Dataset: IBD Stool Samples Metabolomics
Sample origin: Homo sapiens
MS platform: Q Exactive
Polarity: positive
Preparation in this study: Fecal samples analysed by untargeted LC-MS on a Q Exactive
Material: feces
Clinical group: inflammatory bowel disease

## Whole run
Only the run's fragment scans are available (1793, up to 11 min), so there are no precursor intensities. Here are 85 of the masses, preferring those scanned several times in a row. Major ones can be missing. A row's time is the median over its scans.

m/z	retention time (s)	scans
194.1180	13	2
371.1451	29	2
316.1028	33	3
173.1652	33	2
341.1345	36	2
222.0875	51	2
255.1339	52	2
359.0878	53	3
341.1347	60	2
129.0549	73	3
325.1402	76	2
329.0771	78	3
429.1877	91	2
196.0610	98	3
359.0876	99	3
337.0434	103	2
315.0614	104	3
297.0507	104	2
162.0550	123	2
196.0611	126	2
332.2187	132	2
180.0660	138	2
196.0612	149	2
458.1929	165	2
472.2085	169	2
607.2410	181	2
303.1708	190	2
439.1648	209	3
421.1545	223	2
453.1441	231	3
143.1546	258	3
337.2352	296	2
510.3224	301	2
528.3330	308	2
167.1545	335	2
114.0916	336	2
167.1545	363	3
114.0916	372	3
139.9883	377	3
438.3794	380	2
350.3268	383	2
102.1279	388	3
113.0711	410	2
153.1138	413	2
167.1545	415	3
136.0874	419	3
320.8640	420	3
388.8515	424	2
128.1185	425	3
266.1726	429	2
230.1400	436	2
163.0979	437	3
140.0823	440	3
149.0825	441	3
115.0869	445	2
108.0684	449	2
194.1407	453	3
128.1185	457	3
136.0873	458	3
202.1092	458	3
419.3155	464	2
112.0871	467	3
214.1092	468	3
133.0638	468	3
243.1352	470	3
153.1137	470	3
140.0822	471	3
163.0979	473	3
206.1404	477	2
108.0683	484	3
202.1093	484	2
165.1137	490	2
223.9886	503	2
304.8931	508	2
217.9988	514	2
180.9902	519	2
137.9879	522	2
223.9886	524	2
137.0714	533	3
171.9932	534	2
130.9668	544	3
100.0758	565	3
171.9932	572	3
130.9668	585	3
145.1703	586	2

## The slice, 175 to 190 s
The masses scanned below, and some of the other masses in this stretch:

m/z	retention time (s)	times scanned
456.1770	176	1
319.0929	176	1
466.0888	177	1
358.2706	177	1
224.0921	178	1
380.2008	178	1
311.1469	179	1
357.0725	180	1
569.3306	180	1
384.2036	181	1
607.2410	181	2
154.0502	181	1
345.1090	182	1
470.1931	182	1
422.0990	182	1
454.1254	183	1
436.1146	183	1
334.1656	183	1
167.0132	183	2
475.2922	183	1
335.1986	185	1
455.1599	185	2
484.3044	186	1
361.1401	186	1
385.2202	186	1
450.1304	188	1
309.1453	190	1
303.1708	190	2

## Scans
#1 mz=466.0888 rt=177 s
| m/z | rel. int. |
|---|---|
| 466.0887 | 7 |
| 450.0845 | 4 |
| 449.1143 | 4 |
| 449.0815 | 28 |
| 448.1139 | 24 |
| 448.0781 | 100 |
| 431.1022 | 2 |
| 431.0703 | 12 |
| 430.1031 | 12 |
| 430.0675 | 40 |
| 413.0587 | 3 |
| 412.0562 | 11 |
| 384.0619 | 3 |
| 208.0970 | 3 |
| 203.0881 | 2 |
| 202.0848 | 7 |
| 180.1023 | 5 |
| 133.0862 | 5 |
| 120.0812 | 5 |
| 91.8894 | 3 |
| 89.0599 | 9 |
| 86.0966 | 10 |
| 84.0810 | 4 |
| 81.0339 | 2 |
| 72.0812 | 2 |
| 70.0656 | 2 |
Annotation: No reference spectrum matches. Formula: undetermined. Precursor loses H2O to 448.0781, 2 H2O to 430.0675, 3 H2O to 412.0562. Small ions: 133.0862 C6H13O3+, 89.0599 C4H9O2+, 86.0966 C5H12N+.

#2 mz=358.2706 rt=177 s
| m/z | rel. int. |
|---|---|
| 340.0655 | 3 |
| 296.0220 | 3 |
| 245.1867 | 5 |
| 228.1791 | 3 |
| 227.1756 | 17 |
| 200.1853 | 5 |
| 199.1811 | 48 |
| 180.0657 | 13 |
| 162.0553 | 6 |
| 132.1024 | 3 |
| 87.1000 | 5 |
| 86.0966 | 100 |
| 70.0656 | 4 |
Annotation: C18H36N3O4+; most likely C18H35N3O4 as [M+H]+. No structure assigned. (p = 0.97).
Ranked candidates for C18H35N3O4 [M+H]+: Leu-leu-leu, CC(C)CC(N)C(=O)NC(CC(C)C)C(=O)NC(CC(C)C)C(=O)O: 15%; Ile-Ile-Ile, CCC(C)C(N)C(=O)NC(C(=O)NC(C(=O)O)C(C)CC)C(C)CC: 4%; none of these: 81%
Annotated peaks: 245.1867 C12H25N2O3+; 227.1756 C12H23N2O2+; 199.1811 C11H23N2O+; 180.0657 C9H10NO3+; 162.0553 C9H8NO2+; 86.0966 C5H12N+

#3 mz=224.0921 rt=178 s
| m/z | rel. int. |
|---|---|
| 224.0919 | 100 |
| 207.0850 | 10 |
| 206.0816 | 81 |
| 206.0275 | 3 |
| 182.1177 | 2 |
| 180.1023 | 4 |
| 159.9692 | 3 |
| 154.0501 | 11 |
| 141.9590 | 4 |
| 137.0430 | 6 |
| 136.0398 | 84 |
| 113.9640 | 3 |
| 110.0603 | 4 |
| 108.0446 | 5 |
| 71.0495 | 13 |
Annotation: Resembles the [M+H]+ spectrum of N-Acetyl Mesalazine (CC(=O)Nc1ccc(O)c(C(=O)O)c1, m/z 196.0604); the precursor differs by +C2H4. That gives C11H13NO4 ([M+H]+).
Annotated peaks: 224.0919 C11H14NO4+ (precursor); 206.0816 C11H12NO3+; 180.1023 C10H14NO2+; 154.0501 C7H8NO3+; 136.0398 C7H6NO2+; 108.0446 C6H6NO+

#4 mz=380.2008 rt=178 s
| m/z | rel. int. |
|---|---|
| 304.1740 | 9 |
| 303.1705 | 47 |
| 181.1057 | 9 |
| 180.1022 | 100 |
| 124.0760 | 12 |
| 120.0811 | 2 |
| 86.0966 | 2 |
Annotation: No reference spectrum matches. Tentative formulas, best first: C19H30N3O3S+ 0.64. Top candidate: [M+H]+ of C19H29N3O3S. Assuming C19H30N3O3S+: assigned product ions: 303.1705 C17H23N2O3+, 180.1022 C10H14NO2+, 124.0760 C7H10NO+.

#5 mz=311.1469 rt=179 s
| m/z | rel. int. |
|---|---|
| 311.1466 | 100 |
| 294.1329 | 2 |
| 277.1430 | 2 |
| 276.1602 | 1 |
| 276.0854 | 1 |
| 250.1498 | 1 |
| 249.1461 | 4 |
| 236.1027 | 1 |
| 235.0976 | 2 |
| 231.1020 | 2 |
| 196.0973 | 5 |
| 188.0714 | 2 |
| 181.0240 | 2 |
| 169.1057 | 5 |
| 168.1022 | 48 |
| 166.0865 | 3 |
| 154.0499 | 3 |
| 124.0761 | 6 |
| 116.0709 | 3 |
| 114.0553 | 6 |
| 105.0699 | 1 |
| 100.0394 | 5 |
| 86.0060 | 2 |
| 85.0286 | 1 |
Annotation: Ion formula C14H24NaO6+; adduct and structure open. Another ion of the same compound would help confirm this.

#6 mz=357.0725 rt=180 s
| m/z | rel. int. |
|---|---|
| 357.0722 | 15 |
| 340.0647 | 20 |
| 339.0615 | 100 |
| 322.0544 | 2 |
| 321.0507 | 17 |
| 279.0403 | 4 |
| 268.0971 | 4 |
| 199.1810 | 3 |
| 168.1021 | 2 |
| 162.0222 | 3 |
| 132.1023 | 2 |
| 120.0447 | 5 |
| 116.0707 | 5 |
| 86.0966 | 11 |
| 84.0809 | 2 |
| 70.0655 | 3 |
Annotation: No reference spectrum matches. Tentative formulas, best first: C15H15F2N2O4S+ 0.10. Precursor loses H2O to 339.0615, 2 H2O to 321.0507. Small ions: 86.0966 C5H12N+.

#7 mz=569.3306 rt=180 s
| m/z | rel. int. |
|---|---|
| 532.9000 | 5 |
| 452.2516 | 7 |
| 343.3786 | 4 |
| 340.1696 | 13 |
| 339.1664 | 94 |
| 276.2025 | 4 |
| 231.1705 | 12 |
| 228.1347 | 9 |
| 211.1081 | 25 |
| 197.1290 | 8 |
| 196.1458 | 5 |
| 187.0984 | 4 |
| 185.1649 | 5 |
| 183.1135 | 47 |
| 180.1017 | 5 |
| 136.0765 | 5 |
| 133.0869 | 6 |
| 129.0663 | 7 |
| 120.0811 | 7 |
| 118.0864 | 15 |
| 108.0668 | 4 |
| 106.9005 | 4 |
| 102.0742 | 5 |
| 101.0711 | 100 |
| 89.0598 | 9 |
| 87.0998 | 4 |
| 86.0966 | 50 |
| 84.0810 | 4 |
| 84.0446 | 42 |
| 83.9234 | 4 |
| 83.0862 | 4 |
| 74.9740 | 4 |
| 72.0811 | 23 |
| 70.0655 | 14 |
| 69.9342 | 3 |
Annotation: C26H45N6O8+; most likely C26H44N6O8 as [M+H]+. No structure assigned. (p = 0.93). Likely class: Polypeptides.
Ranked candidates for C26H44N6O8 [M+H]+: CCC(C)C(NC(=O)C(CCC(N)=O)NC(=O)C(NC(=O)C1CCC(=O)N1)C(C)C)C(=O)NC(C(=O)O)C(C)C (in silico): 6%; CC(C)CC(NC(=O)C(CCC(N)=O)NC(=O)C(NC(=O)C1CCC(=O)N1)C(C)C)C(=O)NC(C(=O)O)C(C)C (in silico): 5%; none of these: 89%
Annotated peaks: 452.2516 C21H34N5O6+; 339.1664 C15H23N4O5+; 276.2025 C11H26N5O3+; 231.1705 C11H23N2O3+; 228.1347 C10H18N3O3+; 211.1081 C10H15N2O3+; 197.1290 C10H17N2O2+; 185.1649 C10H21N2O+; 183.1135 C9H15N2O2+; 180.1017 C10H14NO2+; 136.0765 C8H10NO+; 133.0869 C6H13O3+; 129.0663 C5H9N2O2+; 120.0811 C8H10N+; 118.0864 C5H12NO2+; 101.0711 C4H9N2O+; 89.0598 C4H9O2+; 86.0966 C5H12N+; 84.0810 C5H10N+; 84.0446 C4H6NO+; 72.0811 C4H10N+; 70.0655 C4H8N+

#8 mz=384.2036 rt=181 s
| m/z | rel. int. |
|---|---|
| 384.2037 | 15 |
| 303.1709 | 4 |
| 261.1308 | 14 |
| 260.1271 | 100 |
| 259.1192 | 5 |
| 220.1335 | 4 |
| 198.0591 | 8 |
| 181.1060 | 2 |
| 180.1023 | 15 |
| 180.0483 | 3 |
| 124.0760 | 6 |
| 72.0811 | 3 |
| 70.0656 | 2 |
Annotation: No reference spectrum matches. Formula: undetermined. Small ions: 124.0760 C7H10NO+.

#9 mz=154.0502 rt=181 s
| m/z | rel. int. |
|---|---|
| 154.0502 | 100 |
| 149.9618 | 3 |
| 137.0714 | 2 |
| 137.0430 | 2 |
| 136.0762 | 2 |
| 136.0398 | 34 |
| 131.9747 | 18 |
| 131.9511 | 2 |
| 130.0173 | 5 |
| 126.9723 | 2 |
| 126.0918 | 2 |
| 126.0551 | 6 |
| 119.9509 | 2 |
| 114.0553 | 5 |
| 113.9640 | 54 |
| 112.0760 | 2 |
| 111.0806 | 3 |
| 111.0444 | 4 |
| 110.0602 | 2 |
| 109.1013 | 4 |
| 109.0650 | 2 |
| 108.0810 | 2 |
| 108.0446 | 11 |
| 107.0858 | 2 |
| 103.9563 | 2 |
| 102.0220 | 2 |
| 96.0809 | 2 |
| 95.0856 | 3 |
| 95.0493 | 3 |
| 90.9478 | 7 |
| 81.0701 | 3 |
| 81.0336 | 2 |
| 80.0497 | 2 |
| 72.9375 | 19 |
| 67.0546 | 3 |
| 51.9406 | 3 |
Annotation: C7H8NO3+; most likely C7H7NO3 as [M+H]+. No structure assigned.

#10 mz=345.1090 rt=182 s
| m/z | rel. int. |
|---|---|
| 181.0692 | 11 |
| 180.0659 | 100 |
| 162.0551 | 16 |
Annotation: Tentative composition C17H17N2O6+. This scan alone may not settle the call. (p = 0.70).
Annotated peaks: 180.0659 C9H10NO3+; 162.0551 C9H8NO2+

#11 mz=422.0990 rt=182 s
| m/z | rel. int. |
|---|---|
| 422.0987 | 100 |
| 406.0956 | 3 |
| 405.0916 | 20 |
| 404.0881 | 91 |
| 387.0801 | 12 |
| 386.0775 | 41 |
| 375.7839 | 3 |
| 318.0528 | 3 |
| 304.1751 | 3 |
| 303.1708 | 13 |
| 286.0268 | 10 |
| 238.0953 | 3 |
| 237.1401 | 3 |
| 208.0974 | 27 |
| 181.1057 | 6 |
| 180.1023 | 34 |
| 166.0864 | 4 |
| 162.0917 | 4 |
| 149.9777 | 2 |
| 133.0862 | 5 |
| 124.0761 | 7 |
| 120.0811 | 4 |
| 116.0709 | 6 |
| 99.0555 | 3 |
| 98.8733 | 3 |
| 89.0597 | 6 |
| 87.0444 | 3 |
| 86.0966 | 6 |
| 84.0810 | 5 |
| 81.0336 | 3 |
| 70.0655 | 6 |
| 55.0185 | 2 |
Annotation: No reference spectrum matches. Tentative formulas, best first: C21H16N3O7+ 0.84. Top candidate: [M+H]+ of C21H15N3O7. Assuming C21H16N3O7+: assigned ions: 404.0881 C21H14N3O6+, 386.0775 C21H12N3O5+. Precursor loses H2O to 404.0881, 2 H2O to 386.0775.

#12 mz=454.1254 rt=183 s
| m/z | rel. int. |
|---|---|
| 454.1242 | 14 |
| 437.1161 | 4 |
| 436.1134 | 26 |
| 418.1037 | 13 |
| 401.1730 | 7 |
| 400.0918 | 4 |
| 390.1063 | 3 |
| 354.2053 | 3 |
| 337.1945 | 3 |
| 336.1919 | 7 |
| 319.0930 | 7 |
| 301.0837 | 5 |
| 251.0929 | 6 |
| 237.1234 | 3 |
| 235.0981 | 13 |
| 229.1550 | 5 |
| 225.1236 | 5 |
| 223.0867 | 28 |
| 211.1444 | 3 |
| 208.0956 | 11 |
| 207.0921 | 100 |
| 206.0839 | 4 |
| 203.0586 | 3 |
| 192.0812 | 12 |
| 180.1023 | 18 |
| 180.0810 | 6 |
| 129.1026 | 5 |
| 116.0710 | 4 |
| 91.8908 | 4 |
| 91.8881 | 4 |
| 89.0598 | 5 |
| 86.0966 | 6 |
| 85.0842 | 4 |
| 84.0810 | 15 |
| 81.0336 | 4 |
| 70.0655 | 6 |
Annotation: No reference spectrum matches. Tentative formulas, best first: C14H26N5O8P2+ 0.16. Precursor loses 2 H2O to 418.1037. Small ions: 129.1026 C6H13N2O+, 86.0966 C5H12N+, 84.0810 C5H10N+, 70.0655 C4H8N+. Possible markers: 84.0810 (lysine or pipecolate immonium).

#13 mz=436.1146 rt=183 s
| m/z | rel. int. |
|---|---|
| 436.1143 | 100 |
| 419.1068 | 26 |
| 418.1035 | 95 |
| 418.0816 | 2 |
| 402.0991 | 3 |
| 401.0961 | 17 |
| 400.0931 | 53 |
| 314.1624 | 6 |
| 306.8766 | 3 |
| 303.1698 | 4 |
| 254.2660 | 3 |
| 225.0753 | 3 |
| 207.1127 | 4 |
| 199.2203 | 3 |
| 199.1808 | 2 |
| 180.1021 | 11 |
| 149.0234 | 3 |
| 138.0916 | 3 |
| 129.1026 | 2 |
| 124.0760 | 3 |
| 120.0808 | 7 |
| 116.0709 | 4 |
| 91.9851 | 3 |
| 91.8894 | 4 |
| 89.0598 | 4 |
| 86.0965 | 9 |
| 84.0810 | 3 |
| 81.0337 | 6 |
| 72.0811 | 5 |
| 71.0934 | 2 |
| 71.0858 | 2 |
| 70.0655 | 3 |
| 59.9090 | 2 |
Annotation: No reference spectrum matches. Tentative formulas, best first: C22H18N3O7+ 0.86. Top candidate: [M+H]+ of C22H17N3O7. Assuming C22H18N3O7+: peaks explained: 418.1035 C22H16N3O6+, 400.0931 C22H14N3O5+, 120.0808 C8H10N+, 81.0337 C5H5O+. Precursor loses H2O to 418.1035, 2 H2O to 400.0931.

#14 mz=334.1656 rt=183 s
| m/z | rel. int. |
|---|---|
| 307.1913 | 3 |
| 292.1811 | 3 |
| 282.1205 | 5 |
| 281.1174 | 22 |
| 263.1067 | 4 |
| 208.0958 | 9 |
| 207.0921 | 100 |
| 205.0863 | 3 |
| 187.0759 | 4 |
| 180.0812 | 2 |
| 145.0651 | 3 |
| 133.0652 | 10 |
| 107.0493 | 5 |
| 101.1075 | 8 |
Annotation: Ion formula C18H24NO5+; adduct and structure open. This scan alone may not settle the call. Much of the strong signal is not assigned to this ion.

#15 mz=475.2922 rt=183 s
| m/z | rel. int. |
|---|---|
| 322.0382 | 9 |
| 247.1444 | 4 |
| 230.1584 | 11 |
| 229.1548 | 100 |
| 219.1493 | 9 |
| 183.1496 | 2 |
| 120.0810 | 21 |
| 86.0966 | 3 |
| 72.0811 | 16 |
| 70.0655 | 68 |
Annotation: C25H39N4O5+; most likely C25H38N4O5 as [M+H]+. No structure assigned. (p = 1.00). Likely class: Polypeptides.
Ranked candidates for C25H38N4O5 [M+H]+: CCC(C)C(NC(=O)C1CCCN1C(=O)C(Cc1ccccc1)NC(=O)C(N)C(C)C)C(=O)O (in silico): 8%; CC(C)CC(NC(=O)C1CCCN1C(=O)C(Cc1ccccc1)NC(=O)C(N)C(C)C)C(=O)O (in silico): 7%; none of these: 85%
Annotated peaks: 229.1548 C11H21N2O3+; 219.1493 C13H19N2O+; 120.0810 C8H10N+; 72.0811 C4H10N+; 70.0655 C4H8N+

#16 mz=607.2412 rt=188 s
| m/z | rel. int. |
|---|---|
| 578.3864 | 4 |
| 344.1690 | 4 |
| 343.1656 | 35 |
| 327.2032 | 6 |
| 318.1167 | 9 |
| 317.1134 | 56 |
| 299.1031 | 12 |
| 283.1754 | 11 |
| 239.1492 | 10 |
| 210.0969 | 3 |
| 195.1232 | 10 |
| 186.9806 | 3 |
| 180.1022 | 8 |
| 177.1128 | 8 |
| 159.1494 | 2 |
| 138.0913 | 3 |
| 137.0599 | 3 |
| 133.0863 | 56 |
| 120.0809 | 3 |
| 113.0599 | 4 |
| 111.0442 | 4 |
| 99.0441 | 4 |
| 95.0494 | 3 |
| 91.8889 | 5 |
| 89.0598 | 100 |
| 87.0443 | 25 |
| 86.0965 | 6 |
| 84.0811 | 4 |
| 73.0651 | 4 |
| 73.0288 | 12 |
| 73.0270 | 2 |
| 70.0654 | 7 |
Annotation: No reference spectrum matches. Formula: undetermined. Small ions: 133.0863 C6H13O3+, 89.0598 C4H9O2+, 87.0443 C4H7O2+, 86.0965 C5H12N+, 73.0288 C3H5O2+, 70.0654 C4H8N+. Possible markers: 133.0863 (polyethylene glycol unit), 89.0598 (polyethylene glycol unit).

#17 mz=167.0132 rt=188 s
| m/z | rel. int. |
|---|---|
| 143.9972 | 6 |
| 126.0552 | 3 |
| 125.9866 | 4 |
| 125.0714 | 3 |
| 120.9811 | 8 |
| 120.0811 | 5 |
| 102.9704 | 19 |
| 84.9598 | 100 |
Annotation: Likely inorganic or metal-containing ion. (p = 0.80)

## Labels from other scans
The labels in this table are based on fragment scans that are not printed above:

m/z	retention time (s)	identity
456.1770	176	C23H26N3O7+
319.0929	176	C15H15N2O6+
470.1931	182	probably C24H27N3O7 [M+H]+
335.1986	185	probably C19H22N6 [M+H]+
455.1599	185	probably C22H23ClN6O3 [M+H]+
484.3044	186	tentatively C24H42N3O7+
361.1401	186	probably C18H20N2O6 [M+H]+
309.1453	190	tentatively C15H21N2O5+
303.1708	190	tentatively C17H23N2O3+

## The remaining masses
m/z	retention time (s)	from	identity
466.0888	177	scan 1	unassigned
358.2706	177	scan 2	probably C18H35N3O4 [M+H]+
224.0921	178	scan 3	probably C11H13NO4 [M+H]+
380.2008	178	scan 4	unassigned
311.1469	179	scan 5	probably C14H24NaO6+
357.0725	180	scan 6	unassigned
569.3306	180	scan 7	probably C26H44N6O8 [M+H]+
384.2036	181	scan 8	unassigned
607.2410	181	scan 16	unassigned
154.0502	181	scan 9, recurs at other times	probably C7H7NO3 [M+H]+ (perhaps background, or a peak's tail)
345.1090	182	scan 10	tentatively C17H17N2O6+
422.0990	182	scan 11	unassigned
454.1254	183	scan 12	unassigned
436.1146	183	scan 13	unassigned
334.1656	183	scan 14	probably C18H24NO5+ (the spectrum may be mixed)
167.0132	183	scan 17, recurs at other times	probably an inorganic or metal-containing ion (perhaps background, or a peak's tail)
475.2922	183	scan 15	probably C25H38N4O5 [M+H]+
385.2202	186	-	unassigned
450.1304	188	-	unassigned